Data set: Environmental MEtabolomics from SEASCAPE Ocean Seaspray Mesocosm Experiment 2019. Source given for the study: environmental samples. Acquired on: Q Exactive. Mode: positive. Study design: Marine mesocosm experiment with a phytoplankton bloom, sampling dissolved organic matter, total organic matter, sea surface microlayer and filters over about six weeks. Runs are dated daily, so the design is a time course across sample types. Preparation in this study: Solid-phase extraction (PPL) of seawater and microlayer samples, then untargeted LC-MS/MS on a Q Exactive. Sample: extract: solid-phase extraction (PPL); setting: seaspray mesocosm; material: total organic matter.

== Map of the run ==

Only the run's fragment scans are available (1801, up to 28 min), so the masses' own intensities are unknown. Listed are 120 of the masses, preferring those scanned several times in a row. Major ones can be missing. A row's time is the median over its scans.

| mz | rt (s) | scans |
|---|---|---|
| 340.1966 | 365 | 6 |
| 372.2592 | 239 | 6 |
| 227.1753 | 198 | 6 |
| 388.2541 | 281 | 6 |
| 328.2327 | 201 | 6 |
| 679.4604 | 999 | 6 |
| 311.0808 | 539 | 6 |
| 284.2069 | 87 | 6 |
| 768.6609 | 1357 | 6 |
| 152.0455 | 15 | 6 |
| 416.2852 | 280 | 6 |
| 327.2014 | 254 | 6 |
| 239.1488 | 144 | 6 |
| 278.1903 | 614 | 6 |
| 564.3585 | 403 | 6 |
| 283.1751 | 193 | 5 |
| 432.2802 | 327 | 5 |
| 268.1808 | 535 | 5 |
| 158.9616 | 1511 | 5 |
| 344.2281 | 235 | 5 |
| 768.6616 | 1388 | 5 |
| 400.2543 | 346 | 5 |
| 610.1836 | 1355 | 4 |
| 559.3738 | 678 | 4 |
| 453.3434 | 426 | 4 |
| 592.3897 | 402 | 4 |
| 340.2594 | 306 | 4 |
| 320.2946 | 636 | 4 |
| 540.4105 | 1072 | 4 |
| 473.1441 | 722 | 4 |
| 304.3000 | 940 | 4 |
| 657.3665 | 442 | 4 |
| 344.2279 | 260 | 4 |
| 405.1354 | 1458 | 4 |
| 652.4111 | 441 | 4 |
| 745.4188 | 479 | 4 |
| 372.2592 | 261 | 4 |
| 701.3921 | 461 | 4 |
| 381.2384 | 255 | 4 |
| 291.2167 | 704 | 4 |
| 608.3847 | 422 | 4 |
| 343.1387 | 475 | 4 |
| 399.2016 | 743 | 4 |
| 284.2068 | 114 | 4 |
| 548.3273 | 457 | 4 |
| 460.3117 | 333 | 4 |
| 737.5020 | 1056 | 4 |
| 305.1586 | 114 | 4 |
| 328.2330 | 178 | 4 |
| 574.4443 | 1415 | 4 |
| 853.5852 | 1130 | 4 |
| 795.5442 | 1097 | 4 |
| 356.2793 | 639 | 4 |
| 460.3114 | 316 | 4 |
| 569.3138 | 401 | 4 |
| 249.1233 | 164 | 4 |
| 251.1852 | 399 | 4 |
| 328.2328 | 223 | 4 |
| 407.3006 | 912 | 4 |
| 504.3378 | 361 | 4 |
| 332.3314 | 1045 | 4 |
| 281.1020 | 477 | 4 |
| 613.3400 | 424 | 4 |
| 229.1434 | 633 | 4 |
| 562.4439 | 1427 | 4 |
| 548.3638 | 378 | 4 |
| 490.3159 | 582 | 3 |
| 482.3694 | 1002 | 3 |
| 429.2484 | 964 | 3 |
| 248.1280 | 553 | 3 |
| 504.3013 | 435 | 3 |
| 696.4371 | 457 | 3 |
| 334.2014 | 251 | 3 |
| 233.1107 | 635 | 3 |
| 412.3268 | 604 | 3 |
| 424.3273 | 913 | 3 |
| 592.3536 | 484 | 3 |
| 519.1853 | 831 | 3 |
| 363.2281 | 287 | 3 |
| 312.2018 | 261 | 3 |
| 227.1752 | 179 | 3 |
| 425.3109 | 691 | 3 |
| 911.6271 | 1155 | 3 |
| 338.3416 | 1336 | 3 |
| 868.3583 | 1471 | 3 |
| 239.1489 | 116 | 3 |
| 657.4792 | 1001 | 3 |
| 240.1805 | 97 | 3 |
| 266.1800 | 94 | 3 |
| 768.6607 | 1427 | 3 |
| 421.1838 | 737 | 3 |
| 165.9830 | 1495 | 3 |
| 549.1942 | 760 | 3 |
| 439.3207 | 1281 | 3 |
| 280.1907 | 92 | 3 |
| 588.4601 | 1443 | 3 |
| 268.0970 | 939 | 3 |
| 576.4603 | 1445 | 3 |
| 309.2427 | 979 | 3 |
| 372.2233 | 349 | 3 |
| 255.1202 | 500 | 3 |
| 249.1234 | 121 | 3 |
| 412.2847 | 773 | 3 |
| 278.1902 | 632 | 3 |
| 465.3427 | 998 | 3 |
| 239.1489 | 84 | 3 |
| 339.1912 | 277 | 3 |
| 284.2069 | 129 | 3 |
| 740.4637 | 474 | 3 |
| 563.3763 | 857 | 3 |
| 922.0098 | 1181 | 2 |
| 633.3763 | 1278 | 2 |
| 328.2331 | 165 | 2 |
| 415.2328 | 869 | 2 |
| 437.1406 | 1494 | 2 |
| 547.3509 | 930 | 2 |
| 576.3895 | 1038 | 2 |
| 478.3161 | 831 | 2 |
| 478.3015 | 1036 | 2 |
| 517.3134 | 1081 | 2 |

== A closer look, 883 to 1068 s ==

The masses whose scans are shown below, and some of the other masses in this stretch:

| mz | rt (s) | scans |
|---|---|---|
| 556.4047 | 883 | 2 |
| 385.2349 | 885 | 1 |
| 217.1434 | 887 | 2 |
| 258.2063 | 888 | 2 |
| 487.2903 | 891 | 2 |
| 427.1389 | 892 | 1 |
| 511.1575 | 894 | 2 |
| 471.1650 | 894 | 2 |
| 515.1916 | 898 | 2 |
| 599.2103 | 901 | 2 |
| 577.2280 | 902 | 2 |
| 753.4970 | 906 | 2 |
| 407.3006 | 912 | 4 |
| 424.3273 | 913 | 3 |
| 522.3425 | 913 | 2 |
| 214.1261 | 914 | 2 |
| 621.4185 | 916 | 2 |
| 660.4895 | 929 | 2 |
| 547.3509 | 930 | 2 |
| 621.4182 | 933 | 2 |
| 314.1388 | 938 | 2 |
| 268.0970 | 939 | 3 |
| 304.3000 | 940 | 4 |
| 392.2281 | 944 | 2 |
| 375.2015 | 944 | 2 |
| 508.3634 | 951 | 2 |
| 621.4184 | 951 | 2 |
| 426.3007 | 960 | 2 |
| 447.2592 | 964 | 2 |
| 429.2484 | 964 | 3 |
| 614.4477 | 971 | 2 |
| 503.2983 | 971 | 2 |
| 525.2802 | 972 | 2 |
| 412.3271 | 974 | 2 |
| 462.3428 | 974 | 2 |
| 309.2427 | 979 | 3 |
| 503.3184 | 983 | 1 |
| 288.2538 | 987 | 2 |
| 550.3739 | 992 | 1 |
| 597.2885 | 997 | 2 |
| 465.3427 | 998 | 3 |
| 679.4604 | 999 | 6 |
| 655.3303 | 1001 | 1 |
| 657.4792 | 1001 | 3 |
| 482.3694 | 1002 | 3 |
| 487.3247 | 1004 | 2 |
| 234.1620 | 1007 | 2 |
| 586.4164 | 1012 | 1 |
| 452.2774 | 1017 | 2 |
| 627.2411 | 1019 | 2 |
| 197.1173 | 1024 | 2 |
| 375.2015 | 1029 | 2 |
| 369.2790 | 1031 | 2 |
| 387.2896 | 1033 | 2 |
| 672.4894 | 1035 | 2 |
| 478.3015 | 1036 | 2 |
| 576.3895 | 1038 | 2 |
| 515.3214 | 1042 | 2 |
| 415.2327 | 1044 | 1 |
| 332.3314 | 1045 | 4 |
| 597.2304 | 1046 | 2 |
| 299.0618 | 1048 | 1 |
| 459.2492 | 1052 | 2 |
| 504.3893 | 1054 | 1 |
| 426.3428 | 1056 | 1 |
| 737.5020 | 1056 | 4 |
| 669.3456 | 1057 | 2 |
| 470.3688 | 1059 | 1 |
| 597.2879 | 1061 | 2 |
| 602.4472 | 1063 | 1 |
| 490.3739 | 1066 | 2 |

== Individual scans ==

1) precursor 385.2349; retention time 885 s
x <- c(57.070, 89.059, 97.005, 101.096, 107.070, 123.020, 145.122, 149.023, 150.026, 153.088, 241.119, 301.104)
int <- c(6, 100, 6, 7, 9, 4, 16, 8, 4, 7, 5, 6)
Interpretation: Formula candidates: C17H38O7P+ 0.50; C22H34NaO4+ 0.12. Top candidate: [M+H]+ of C17H37O7P. Assuming C17H38O7P+: fragments: 241.119 C9H22O5P+, 145.122 C8H17O2+, 123.020 C3H8O3P+, 107.070 C4H11O3+, 101.096 C6H13O+, 97.005 CH6O3P+, 89.059 C4H9O2+, 57.070 C4H9+.

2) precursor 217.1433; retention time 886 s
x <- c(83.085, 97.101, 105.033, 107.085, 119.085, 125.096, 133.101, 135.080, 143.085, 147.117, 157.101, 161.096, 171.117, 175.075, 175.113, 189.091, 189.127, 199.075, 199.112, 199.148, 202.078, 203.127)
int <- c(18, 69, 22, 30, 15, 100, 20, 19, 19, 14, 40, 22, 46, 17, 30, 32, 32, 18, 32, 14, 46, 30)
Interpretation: Ion C11H21O4+, likely [M+H]+ of C11H20O4; structure open.

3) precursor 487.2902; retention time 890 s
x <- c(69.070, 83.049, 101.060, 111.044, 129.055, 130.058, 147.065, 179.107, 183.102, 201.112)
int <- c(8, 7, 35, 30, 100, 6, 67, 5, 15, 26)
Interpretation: Formula candidates: C25H43O9+ 0.81. Assuming C25H43O9+: fragment formulas: 201.112 C10H17O4+, 183.102 C10H15O3+, 179.107 C11H15O2+, 147.065 C6H11O4+, 129.055 C6H9O3+, 111.044 C6H7O2+, 101.060 C5H9O2+, 83.049 C5H7O+, 69.070 C5H9+.

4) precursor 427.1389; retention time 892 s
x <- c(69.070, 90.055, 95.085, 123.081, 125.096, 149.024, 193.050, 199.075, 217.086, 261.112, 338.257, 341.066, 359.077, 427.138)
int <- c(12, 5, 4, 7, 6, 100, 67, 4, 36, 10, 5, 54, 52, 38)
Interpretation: Ion C23H23O8+, likely [M+H]+ of C23H22O8; structure open.
Peak assignments: m/z 69.070 C5H9+; m/z 95.085 C7H11+; m/z 123.081 C8H11O+; m/z 125.096 C8H13O+; m/z 149.024 C8H5O3+; m/z 193.050 C10H9O4+; m/z 199.075 C13H11O2+; m/z 217.086 C13H13O3+; m/z 261.112 C15H17O4+; m/z 341.066 C18H13O7+ (C5H10O lost); m/z 359.077 C18H15O8+ (C5H8 lost); m/z 427.138 precursor

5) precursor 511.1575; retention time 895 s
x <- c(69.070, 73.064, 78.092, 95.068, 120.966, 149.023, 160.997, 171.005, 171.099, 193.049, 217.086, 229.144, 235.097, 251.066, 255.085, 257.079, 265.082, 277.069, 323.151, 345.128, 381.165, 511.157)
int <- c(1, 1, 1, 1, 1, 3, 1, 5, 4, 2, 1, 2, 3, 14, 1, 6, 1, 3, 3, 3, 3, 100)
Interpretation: Ion C25H28NaO10+, likely [M+Na]+ of C25H28O10; structure open. This ion alone may not settle the call.
Peak assignments: m/z 69.070 C5H9+; m/z 73.064 C4H9O+; m/z 149.023 C8H5O3+; m/z 171.099 C7H16NaO3+; m/z 193.049 C10H9O4+; m/z 217.086 C13H13O3+; m/z 229.144 C12H21O4+; m/z 235.097 C13H15O4+; m/z 255.085 C12H15O6+; m/z 257.079 C13H14NaO4+; m/z 277.069 C12H14NaO6+; m/z 511.157 precursor

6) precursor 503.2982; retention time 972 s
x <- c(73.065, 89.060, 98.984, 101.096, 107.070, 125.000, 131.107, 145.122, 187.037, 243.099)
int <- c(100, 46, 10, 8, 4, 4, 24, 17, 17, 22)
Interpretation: Tentative composition C22H48O10P+. Class: Organic phosphoric acids and derivatives.
Peak assignments: m/z 73.065 C4H9O+; m/z 89.060 C4H9O2+; m/z 98.984 H4O4P+; m/z 101.096 C6H13O+; m/z 107.070 C4H11O3+; m/z 125.000 C2H6O4P+; m/z 131.107 C7H15O2+; m/z 145.122 C8H17O2+; m/z 187.037 C4H12O6P+; m/z 243.099 C8H20O6P+

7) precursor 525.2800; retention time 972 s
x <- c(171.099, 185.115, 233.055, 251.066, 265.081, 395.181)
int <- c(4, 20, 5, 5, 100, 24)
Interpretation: Ion C22H47NaO10P+, likely [M+Na]+ of C22H47O10P; structure open.
Peak assignments: m/z 171.099 C7H16NaO3+; m/z 185.115 C8H18NaO3+; m/z 233.055 C7H15NaO5P+; m/z 251.066 C7H17NaO6P+; m/z 265.081 C8H19NaO6P+; m/z 395.181 C15H33NaO8P+
Candidates for C22H47O10P [M+Na]+, with the chance of each: 19% CCCCOCCOCCOP(=O)(OCCOCCOCCC)OCCOCCOCCC (in silico); 81% none of these

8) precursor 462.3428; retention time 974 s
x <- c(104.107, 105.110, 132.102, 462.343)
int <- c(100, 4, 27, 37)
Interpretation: [M+H]+ of C24H47NO7; a weak lead is LDGCC 14:0, CCCCCCCCCCCCCC(=O)OCC(O)COC(OCC[N+](C)(C)C)C(=O)[O-] or something close to it.
Peak assignments: m/z 104.107 C5H14NO+; m/z 132.102 C6H14NO2+; m/z 462.343 precursor

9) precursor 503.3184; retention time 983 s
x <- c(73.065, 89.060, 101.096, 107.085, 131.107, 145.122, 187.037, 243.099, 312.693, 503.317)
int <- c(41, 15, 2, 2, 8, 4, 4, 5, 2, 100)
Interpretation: Tentative composition C24H48NaO9+. This scan alone may not settle the call.
Peak assignments: m/z 73.065 C4H9O+; m/z 89.060 C4H9O2+; m/z 101.096 C6H13O+; m/z 107.085 C8H11+; m/z 131.107 C7H15O2+; m/z 145.122 C8H17O2+; m/z 503.317 precursor

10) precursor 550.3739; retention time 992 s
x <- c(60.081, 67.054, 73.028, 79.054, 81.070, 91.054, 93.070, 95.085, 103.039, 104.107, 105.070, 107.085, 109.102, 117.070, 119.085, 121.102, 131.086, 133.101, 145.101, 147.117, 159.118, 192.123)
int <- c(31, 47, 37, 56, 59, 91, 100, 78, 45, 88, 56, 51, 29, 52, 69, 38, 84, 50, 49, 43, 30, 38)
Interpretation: Tentative composition C31H52NO7+. This scan alone may not settle the call.
Peak assignments: m/z 60.081 C3H10N+; m/z 67.054 C5H7+; m/z 73.028 C3H5O2+; m/z 79.054 C6H7+; m/z 81.070 C6H9+; m/z 91.054 C7H7+; m/z 93.070 C7H9+; m/z 95.085 C7H11+; m/z 103.039 C4H7O3+; m/z 104.107 C5H14NO+; m/z 105.070 C8H9+; m/z 107.085 C8H11+; m/z 109.102 C8H13+; m/z 117.070 C9H9+; m/z 119.085 C9H11+; m/z 121.102 C9H13+; m/z 131.086 C10H11+; m/z 133.101 C10H13+; m/z 145.101 C11H13+; m/z 147.117 C11H15+; m/z 159.118 C12H15+; m/z 192.123 C8H18NO4+

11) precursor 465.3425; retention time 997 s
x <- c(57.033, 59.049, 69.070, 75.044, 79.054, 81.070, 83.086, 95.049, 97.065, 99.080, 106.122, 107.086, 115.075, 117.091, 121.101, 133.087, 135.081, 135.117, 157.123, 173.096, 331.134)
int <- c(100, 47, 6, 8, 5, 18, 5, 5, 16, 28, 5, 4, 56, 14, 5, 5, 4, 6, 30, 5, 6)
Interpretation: Ion C24H49O8+, likely [M+H]+ of C24H48O8; structure open.
Peak assignments: m/z 57.033 C3H5O+; m/z 59.049 C3H7O+; m/z 69.070 C5H9+; m/z 75.044 C3H7O2+; m/z 79.054 C6H7+; m/z 81.070 C6H9+; m/z 83.086 C6H11+; m/z 95.049 C6H7O+; m/z 97.065 C6H9O+; m/z 99.080 C6H11O+; m/z 107.086 C8H11+; m/z 115.075 C6H11O2+; m/z 117.091 C6H13O2+; m/z 121.101 C9H13+; m/z 133.087 C6H13O3+; m/z 135.081 C9H11O+; m/z 135.117 C10H15+; m/z 157.123 C9H17O2+; m/z 173.096 C12H13O+
Candidates, with the chance of each: 16% C=CCOCC(C)OCC(C)OCC(C)OCC(C)OCC(C)OCC(C)OCC(C)O as [M+H]+ (in silico); 10% PPG (8), CC(O)COC(C)COC(C)COC(C)COC(C)COC(C)COC(C)COC(C)CO as [M+H-H2O]+; 74% none of these

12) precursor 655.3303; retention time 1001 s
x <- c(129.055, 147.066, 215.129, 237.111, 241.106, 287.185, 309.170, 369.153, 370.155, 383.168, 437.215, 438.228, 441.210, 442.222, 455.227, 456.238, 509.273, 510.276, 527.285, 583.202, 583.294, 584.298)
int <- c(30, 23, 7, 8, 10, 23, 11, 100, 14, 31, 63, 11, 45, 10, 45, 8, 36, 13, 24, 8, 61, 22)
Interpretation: Ion C31H52NaO13+, likely [M+Na]+ of C31H52O13; structure open. This scan alone may not settle the call.
Peak assignments: m/z 129.055 C6H9O3+; m/z 147.066 C6H11O4+; m/z 237.111 C13H17O4+; m/z 241.106 C12H17O5+; m/z 287.185 C15H27O5+; m/z 309.170 C17H25O5+; m/z 369.153 C16H26NaO8+; m/z 383.168 C17H28NaO8+; m/z 437.215 C21H34NaO8+; m/z 527.285 C27H43O10+

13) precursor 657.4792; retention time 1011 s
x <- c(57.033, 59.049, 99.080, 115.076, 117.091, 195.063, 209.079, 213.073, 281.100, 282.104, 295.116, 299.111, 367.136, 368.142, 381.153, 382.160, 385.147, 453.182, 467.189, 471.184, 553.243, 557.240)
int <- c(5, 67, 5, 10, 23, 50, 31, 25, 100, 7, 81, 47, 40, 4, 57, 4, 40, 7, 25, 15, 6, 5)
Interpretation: Ion formula C33H69O12+; adduct and structure open.

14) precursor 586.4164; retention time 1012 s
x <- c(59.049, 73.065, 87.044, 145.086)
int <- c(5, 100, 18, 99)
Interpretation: Ion C28H60NO11+, likely [M+NH4]+ of C28H56O11; structure open.
Peak assignments: m/z 59.049 C3H7O+; m/z 73.065 C4H9O+; m/z 87.044 C4H7O2+; m/z 145.086 C7H13O3+

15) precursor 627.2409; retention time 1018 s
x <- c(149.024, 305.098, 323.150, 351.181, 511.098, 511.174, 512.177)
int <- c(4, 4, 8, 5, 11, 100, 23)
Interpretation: Ion C31H40NaO12+, likely [M+Na]+ of C31H40O12; structure open. Class: Benzene and substituted derivatives.
Peak assignments: m/z 149.024 C8H5O3+; m/z 323.150 C17H23O6+; m/z 351.181 C19H27O6+

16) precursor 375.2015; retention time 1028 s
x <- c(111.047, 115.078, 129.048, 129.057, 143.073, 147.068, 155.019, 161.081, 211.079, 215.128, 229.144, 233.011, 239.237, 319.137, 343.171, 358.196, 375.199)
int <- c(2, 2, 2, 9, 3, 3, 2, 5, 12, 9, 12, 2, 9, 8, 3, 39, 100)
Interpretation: Tentative composition C18H31O8+. This spectrum alone may not be enough to confirm it.

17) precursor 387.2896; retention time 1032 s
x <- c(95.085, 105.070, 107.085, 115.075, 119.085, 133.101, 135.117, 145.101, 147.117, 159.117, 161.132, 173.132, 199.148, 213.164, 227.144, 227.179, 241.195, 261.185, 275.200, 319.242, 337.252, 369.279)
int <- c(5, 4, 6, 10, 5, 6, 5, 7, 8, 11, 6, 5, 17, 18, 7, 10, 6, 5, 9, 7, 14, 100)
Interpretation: [M+H-2H2O]+ of C25H42O5; probably Cholic Acid, Methyl Ester, COC(=O)CCC(C)C1CCC2C3C(O)CC4CC(O)CCC4(C)C3CC(O)C12C or a near isomer. Class: Steroids and steroid derivatives.
Peak assignments: m/z 95.085 C7H11+; m/z 105.070 C8H9+; m/z 107.085 C8H11+; m/z 115.075 C6H11O2+; m/z 119.085 C9H11+; m/z 133.101 C10H13+; m/z 135.117 C10H15+; m/z 145.101 C11H13+; m/z 147.117 C11H15+; m/z 159.117 C12H15+; m/z 161.132 C12H17+; m/z 173.132 C13H17+; m/z 199.148 C15H19+; m/z 213.164 C16H21+; m/z 227.144 C16H19O+; m/z 227.179 C17H23+; m/z 241.195 C18H25+; m/z 261.185 C17H25O2+; m/z 275.200 C18H27O2+; m/z 319.242 C24H31+; m/z 337.252 C24H33O+; m/z 369.279 C25H37O2+ (H2O lost)
Candidates for C25H42O5 [M+H-2H2O]+, with the chance of each: 27% Cholic Acid, Methyl Ester, COC(=O)CCC(C)C1CCC2C3C(O)CC4CC(O)CCC4(C)C3CC(O)C12C; 73% none of these

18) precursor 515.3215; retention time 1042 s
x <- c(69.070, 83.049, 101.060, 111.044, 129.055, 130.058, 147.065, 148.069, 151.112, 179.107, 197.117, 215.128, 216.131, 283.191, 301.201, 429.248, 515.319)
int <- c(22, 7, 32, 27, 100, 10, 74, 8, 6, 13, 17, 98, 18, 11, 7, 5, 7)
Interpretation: Formula candidates: C27H47O9+ 0.66. Top candidate: [M+H]+ of C27H46O9. Assuming C27H47O9+: assigned product ions: 429.248 C22H37O8+, 301.201 C16H29O5+, 283.191 C16H27O4+, 215.128 C11H19O4+, 197.117 C11H17O3+, 179.107 C11H15O2+, 151.112 C10H15O+, 147.065 C6H11O4+, 129.055 C6H9O3+, 111.044 C6H7O2+, 101.060 C5H9O2+, 83.049 C5H7O+, 69.070 C5H9+.

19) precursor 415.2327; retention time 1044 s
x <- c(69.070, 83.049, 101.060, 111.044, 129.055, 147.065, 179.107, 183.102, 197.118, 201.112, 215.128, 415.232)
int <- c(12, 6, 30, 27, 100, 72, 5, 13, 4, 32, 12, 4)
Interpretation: Ion C21H35O8+, likely [M+H]+ of C21H34O8; structure open.
Peak assignments: m/z 69.070 C5H9+; m/z 83.049 C5H7O+; m/z 101.060 C5H9O2+; m/z 111.044 C6H7O2+; m/z 129.055 C6H9O3+; m/z 147.065 C6H11O4+; m/z 179.107 C11H15O2+; m/z 183.102 C10H15O3+; m/z 197.118 C11H17O3+; m/z 201.112 C10H17O4+; m/z 215.128 C11H19O4+; m/z 415.232 precursor

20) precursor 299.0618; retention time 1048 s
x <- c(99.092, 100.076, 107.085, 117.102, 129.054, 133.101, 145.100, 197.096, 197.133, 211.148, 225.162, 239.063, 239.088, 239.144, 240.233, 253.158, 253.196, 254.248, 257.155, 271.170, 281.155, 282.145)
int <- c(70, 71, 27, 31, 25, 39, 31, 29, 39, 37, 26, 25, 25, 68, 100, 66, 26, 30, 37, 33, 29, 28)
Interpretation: Small ions: 117.102 C5H13N2O+.

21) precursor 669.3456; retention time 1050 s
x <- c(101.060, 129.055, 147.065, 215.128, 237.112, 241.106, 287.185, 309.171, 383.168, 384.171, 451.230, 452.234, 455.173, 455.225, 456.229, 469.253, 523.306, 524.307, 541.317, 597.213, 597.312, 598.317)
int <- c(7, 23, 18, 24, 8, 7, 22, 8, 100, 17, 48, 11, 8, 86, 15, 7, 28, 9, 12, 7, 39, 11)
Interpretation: Ion C32H54NaO13+, likely [M+Na]+ of C32H54O13; structure open. This scan alone may not settle the call.
Peak assignments: m/z 101.060 C5H9O2+; m/z 129.055 C6H9O3+; m/z 147.065 C6H11O4+; m/z 215.128 C11H19O4+; m/z 237.112 C13H17O4+; m/z 241.106 C12H17O5+; m/z 287.185 C15H27O5+; m/z 309.171 C17H25O5+; m/z 383.168 C17H28NaO8+; m/z 451.230 C22H36NaO8+; m/z 455.173 C16H32NaO13+; m/z 455.225 C21H36NaO9+

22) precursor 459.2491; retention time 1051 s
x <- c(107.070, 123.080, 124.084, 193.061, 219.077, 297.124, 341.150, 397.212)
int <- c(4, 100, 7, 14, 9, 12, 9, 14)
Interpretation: Ion C25H35N2O6+, likely [M+H]+ of C25H34N2O6; structure open.
Peak assignments: m/z 107.070 C4H11O3+; m/z 123.080 C8H11O+; m/z 193.061 C9H9N2O3+; m/z 219.077 C11H11N2O3+; m/z 297.124 C17H17N2O3+; m/z 341.150 C19H21N2O4+; m/z 397.212 C23H29N2O4+ (C2H6O2 lost)

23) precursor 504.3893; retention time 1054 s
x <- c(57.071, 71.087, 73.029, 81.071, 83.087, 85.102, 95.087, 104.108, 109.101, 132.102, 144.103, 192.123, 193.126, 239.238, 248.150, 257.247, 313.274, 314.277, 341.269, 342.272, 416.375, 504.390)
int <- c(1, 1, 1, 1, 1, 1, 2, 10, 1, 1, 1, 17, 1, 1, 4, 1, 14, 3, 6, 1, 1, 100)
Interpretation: Small ions: 132.102 C6H14NO2+, 109.101 C8H13+.

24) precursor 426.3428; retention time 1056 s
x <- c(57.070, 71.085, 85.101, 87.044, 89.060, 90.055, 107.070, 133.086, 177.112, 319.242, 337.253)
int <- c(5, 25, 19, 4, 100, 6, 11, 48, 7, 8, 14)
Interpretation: [M+NH4]+ of C21H44O7; a weak lead is CCCCCCCCCOCCOCCOCCOCCOCCOCCO or something close to it.
Peak assignments: m/z 57.070 C4H9+; m/z 71.085 C5H11+; m/z 85.101 C6H13+; m/z 87.044 C4H7O2+; m/z 89.060 C4H9O2+; m/z 107.070 C4H11O3+; m/z 133.086 C6H13O3+; m/z 177.112 C8H17O4+
Candidates for C21H44O7 [M+NH4]+, with the chance of each: 37% CCCCCCCCCOCCOCCOCCOCCOCCOCCO; 4% CC(C)CCCCCCOCCOCCOCCOCCOCCOCCO (in silico); 59% none of these

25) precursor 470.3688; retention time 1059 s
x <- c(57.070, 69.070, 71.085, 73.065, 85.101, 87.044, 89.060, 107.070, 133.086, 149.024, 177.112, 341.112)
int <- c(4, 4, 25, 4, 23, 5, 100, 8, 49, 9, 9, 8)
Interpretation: [M+NH4]+ of C23H48O8; a weak lead is CCCCCCCCCOCCOCCOCCOCCOCCOCCOCCO or something close to it. Class: Organooxygen compounds.
Peak assignments: m/z 57.070 C4H9+; m/z 69.070 C5H9+; m/z 71.085 C5H11+; m/z 73.065 C4H9O+; m/z 85.101 C6H13+; m/z 87.044 C4H7O2+; m/z 89.060 C4H9O2+; m/z 107.070 C4H11O3+; m/z 133.086 C6H13O3+; m/z 177.112 C8H17O4+
Candidates for C23H48O8 [M+NH4]+, with the chance of each: 41% CCCCCCCCCOCCOCCOCCOCCOCCOCCOCCO; 3% CCC(C)CCCCCOCCOCCOCCOCCOCCOCCOCCO (in silico); 3% CC(C)CCCCCCOCCOCCOCCOCCOCCOCCOCCO (in silico); 53% none of these

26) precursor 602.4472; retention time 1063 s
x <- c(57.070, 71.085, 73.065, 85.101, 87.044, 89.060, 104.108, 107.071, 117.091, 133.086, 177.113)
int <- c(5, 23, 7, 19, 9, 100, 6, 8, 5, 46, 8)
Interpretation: Tentatively CCCCCCCCCOCCOCCOCCOCCOCCOCCOCCOCCOCCOCCO (C29H60O11, [M+NH4]+). Class: Organooxygen compounds.
Peak assignments: m/z 57.070 C4H9+; m/z 71.085 C5H11+; m/z 73.065 C4H9O+; m/z 85.101 C6H13+; m/z 87.044 C4H7O2+; m/z 89.060 C4H9O2+; m/z 107.071 C4H11O3+; m/z 117.091 C6H13O2+; m/z 133.086 C6H13O3+
Candidates for C29H60O11 [M+NH4]+, with the chance of each: 59% CCCCCCCCCOCCOCCOCCOCCOCCOCCOCCOCCOCCOCCO; 41% none of these

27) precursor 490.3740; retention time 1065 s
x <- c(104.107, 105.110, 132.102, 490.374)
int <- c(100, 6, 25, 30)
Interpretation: [M+H]+ of C26H51NO7; probably LDGCC 16:0, CCCCCCCCCCCCCCCC(=O)OCC(O)COC(OCC[N+](C)(C)C)C(=O)[O-] or a near isomer.
Peak assignments: m/z 104.107 C5H14NO+; m/z 132.102 C6H14NO2+; m/z 490.374 precursor

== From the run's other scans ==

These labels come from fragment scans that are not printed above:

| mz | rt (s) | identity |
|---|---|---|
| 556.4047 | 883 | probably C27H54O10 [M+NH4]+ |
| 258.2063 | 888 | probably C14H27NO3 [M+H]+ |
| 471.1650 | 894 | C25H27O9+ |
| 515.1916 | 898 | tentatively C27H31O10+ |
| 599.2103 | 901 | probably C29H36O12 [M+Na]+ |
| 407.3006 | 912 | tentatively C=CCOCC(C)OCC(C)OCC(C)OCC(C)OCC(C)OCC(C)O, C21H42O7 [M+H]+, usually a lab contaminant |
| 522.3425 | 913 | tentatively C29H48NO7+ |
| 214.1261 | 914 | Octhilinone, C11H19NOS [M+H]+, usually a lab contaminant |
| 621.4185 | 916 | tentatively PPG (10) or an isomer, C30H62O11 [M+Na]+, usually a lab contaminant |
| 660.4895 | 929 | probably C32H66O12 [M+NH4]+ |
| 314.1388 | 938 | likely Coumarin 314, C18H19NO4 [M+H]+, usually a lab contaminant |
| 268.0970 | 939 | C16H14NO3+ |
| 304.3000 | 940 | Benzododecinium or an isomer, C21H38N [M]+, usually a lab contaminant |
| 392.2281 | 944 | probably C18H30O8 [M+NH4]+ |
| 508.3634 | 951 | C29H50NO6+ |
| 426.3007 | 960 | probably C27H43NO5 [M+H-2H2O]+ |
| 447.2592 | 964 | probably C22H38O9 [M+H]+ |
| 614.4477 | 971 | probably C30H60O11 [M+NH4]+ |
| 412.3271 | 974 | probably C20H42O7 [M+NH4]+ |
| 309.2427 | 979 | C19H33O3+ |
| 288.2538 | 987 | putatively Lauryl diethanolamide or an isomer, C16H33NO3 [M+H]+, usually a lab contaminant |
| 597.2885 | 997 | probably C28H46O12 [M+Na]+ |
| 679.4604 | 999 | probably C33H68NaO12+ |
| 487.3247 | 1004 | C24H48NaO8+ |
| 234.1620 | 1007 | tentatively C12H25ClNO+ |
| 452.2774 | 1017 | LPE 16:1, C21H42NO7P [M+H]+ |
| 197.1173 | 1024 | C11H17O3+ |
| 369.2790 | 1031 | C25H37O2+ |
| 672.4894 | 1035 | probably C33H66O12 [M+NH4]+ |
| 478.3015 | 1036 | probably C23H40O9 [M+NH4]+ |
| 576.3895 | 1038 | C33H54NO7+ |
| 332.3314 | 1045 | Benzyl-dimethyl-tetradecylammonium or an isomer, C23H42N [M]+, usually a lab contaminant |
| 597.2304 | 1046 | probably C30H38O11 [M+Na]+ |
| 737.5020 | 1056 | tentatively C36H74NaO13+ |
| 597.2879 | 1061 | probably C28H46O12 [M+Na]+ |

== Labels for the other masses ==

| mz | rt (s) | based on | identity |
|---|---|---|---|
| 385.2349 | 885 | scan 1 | unknown |
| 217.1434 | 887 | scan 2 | probably C11H20O4 [M+H]+ |
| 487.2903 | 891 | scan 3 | unknown |
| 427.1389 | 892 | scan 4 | probably C23H22O8 [M+H]+ |
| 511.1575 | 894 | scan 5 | probably C25H28O10 [M+Na]+ |
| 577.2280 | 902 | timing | probably [M+H]+ of the molecule that gives 599.2103 (C29H36O12) |
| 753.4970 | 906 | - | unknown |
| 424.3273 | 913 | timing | probably [M+NH4]+ of the molecule that gives 407.3006 (tentatively C=CCOCC(C)OCC(C)OCC(C)OCC(C)OCC(C)OCC(C)O), usually a lab contaminant |
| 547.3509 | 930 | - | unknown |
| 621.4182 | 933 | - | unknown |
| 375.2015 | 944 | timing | probably [M+H]+ of the molecule that gives 392.2281 (C18H30O8) |
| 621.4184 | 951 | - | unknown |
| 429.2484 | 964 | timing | probably [M+H-H2O]+ of the molecule that gives 447.2592 (C22H38O9) |
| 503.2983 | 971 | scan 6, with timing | probably [M+H]+ of the molecule that gives 525.2802 (C22H47O10P) |
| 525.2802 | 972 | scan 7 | probably C22H47O10P [M+Na]+ |
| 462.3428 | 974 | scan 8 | tentatively LDGCC 14:0 or an isomer, C24H47NO7 [M+H]+ |
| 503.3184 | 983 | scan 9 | tentatively C24H48NaO9+ |
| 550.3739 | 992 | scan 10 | tentatively C31H52NO7+ |
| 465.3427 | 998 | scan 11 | probably C24H48O8 [M+H]+ |
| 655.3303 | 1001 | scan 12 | probably C31H52O13 [M+Na]+ |
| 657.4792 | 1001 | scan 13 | probably C33H69O12+ |
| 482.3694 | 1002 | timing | probably [M+NH4]+ of the molecule that gives 465.3427 (C24H48O8) |
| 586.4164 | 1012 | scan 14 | probably C28H56O11 [M+NH4]+ |
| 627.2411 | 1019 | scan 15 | probably C31H40O12 [M+Na]+ |
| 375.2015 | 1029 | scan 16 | tentatively C18H31O8+ |
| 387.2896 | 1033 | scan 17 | likely Cholic Acid, Methyl Ester or an isomer, C25H42O5 [M+H-2H2O]+ |
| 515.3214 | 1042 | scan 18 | unknown |
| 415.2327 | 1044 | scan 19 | probably C21H34O8 [M+H]+ |
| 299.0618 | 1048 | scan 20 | unknown |
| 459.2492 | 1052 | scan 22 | probably C25H34N2O6 [M+H]+ |
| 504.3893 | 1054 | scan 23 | unknown |
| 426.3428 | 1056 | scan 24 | tentatively CCCCCCCCCOCCOCCOCCOCCOCCOCCO or an isomer, C21H44O7 [M+NH4]+, usually a lab contaminant |
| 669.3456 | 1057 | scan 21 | probably C32H54O13 [M+Na]+ |
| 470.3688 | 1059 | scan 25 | tentatively CCCCCCCCCOCCOCCOCCOCCOCCOCCOCCO or an isomer, C23H48O8 [M+NH4]+, usually a lab contaminant |
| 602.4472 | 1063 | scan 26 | tentatively CCCCCCCCCOCCOCCOCCOCCOCCOCCOCCOCCOCCOCCO, C29H60O11 [M+NH4]+, usually a lab contaminant |
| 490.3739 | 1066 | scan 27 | likely LDGCC 16:0 or an isomer, C26H51NO7 [M+H]+ |

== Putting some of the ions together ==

- At 901 s, 2 masses probably come from one molecule, C29H36O12: 599.2103 [M+Na]+ and 577.2280 [M+H]+.
- At 912 s, 2 masses probably come from one molecule, tentatively C=CCOCC(C)OCC(C)OCC(C)OCC(C)OCC(C)OCC(C)O (C21H42O7), usually a lab contaminant: 407.3006 [M+H]+ and 424.3273 [M+NH4]+.
- At 944 s, 2 masses probably come from one molecule, C18H30O8: 392.2281 [M+NH4]+ and 375.2015 [M+H]+.
- At 964 s, 2 masses probably come from one molecule, C22H38O9: 447.2592 [M+H]+ and 429.2484 [M+H-H2O]+.
- At 972 s, 2 masses probably come from one molecule, C22H47O10P: 525.2802 [M+Na]+ and 503.2983 [M+H]+.
- At 998 s, 2 masses probably come from one molecule, C24H48O8: 465.3427 [M+H]+ and 482.3694 [M+NH4]+.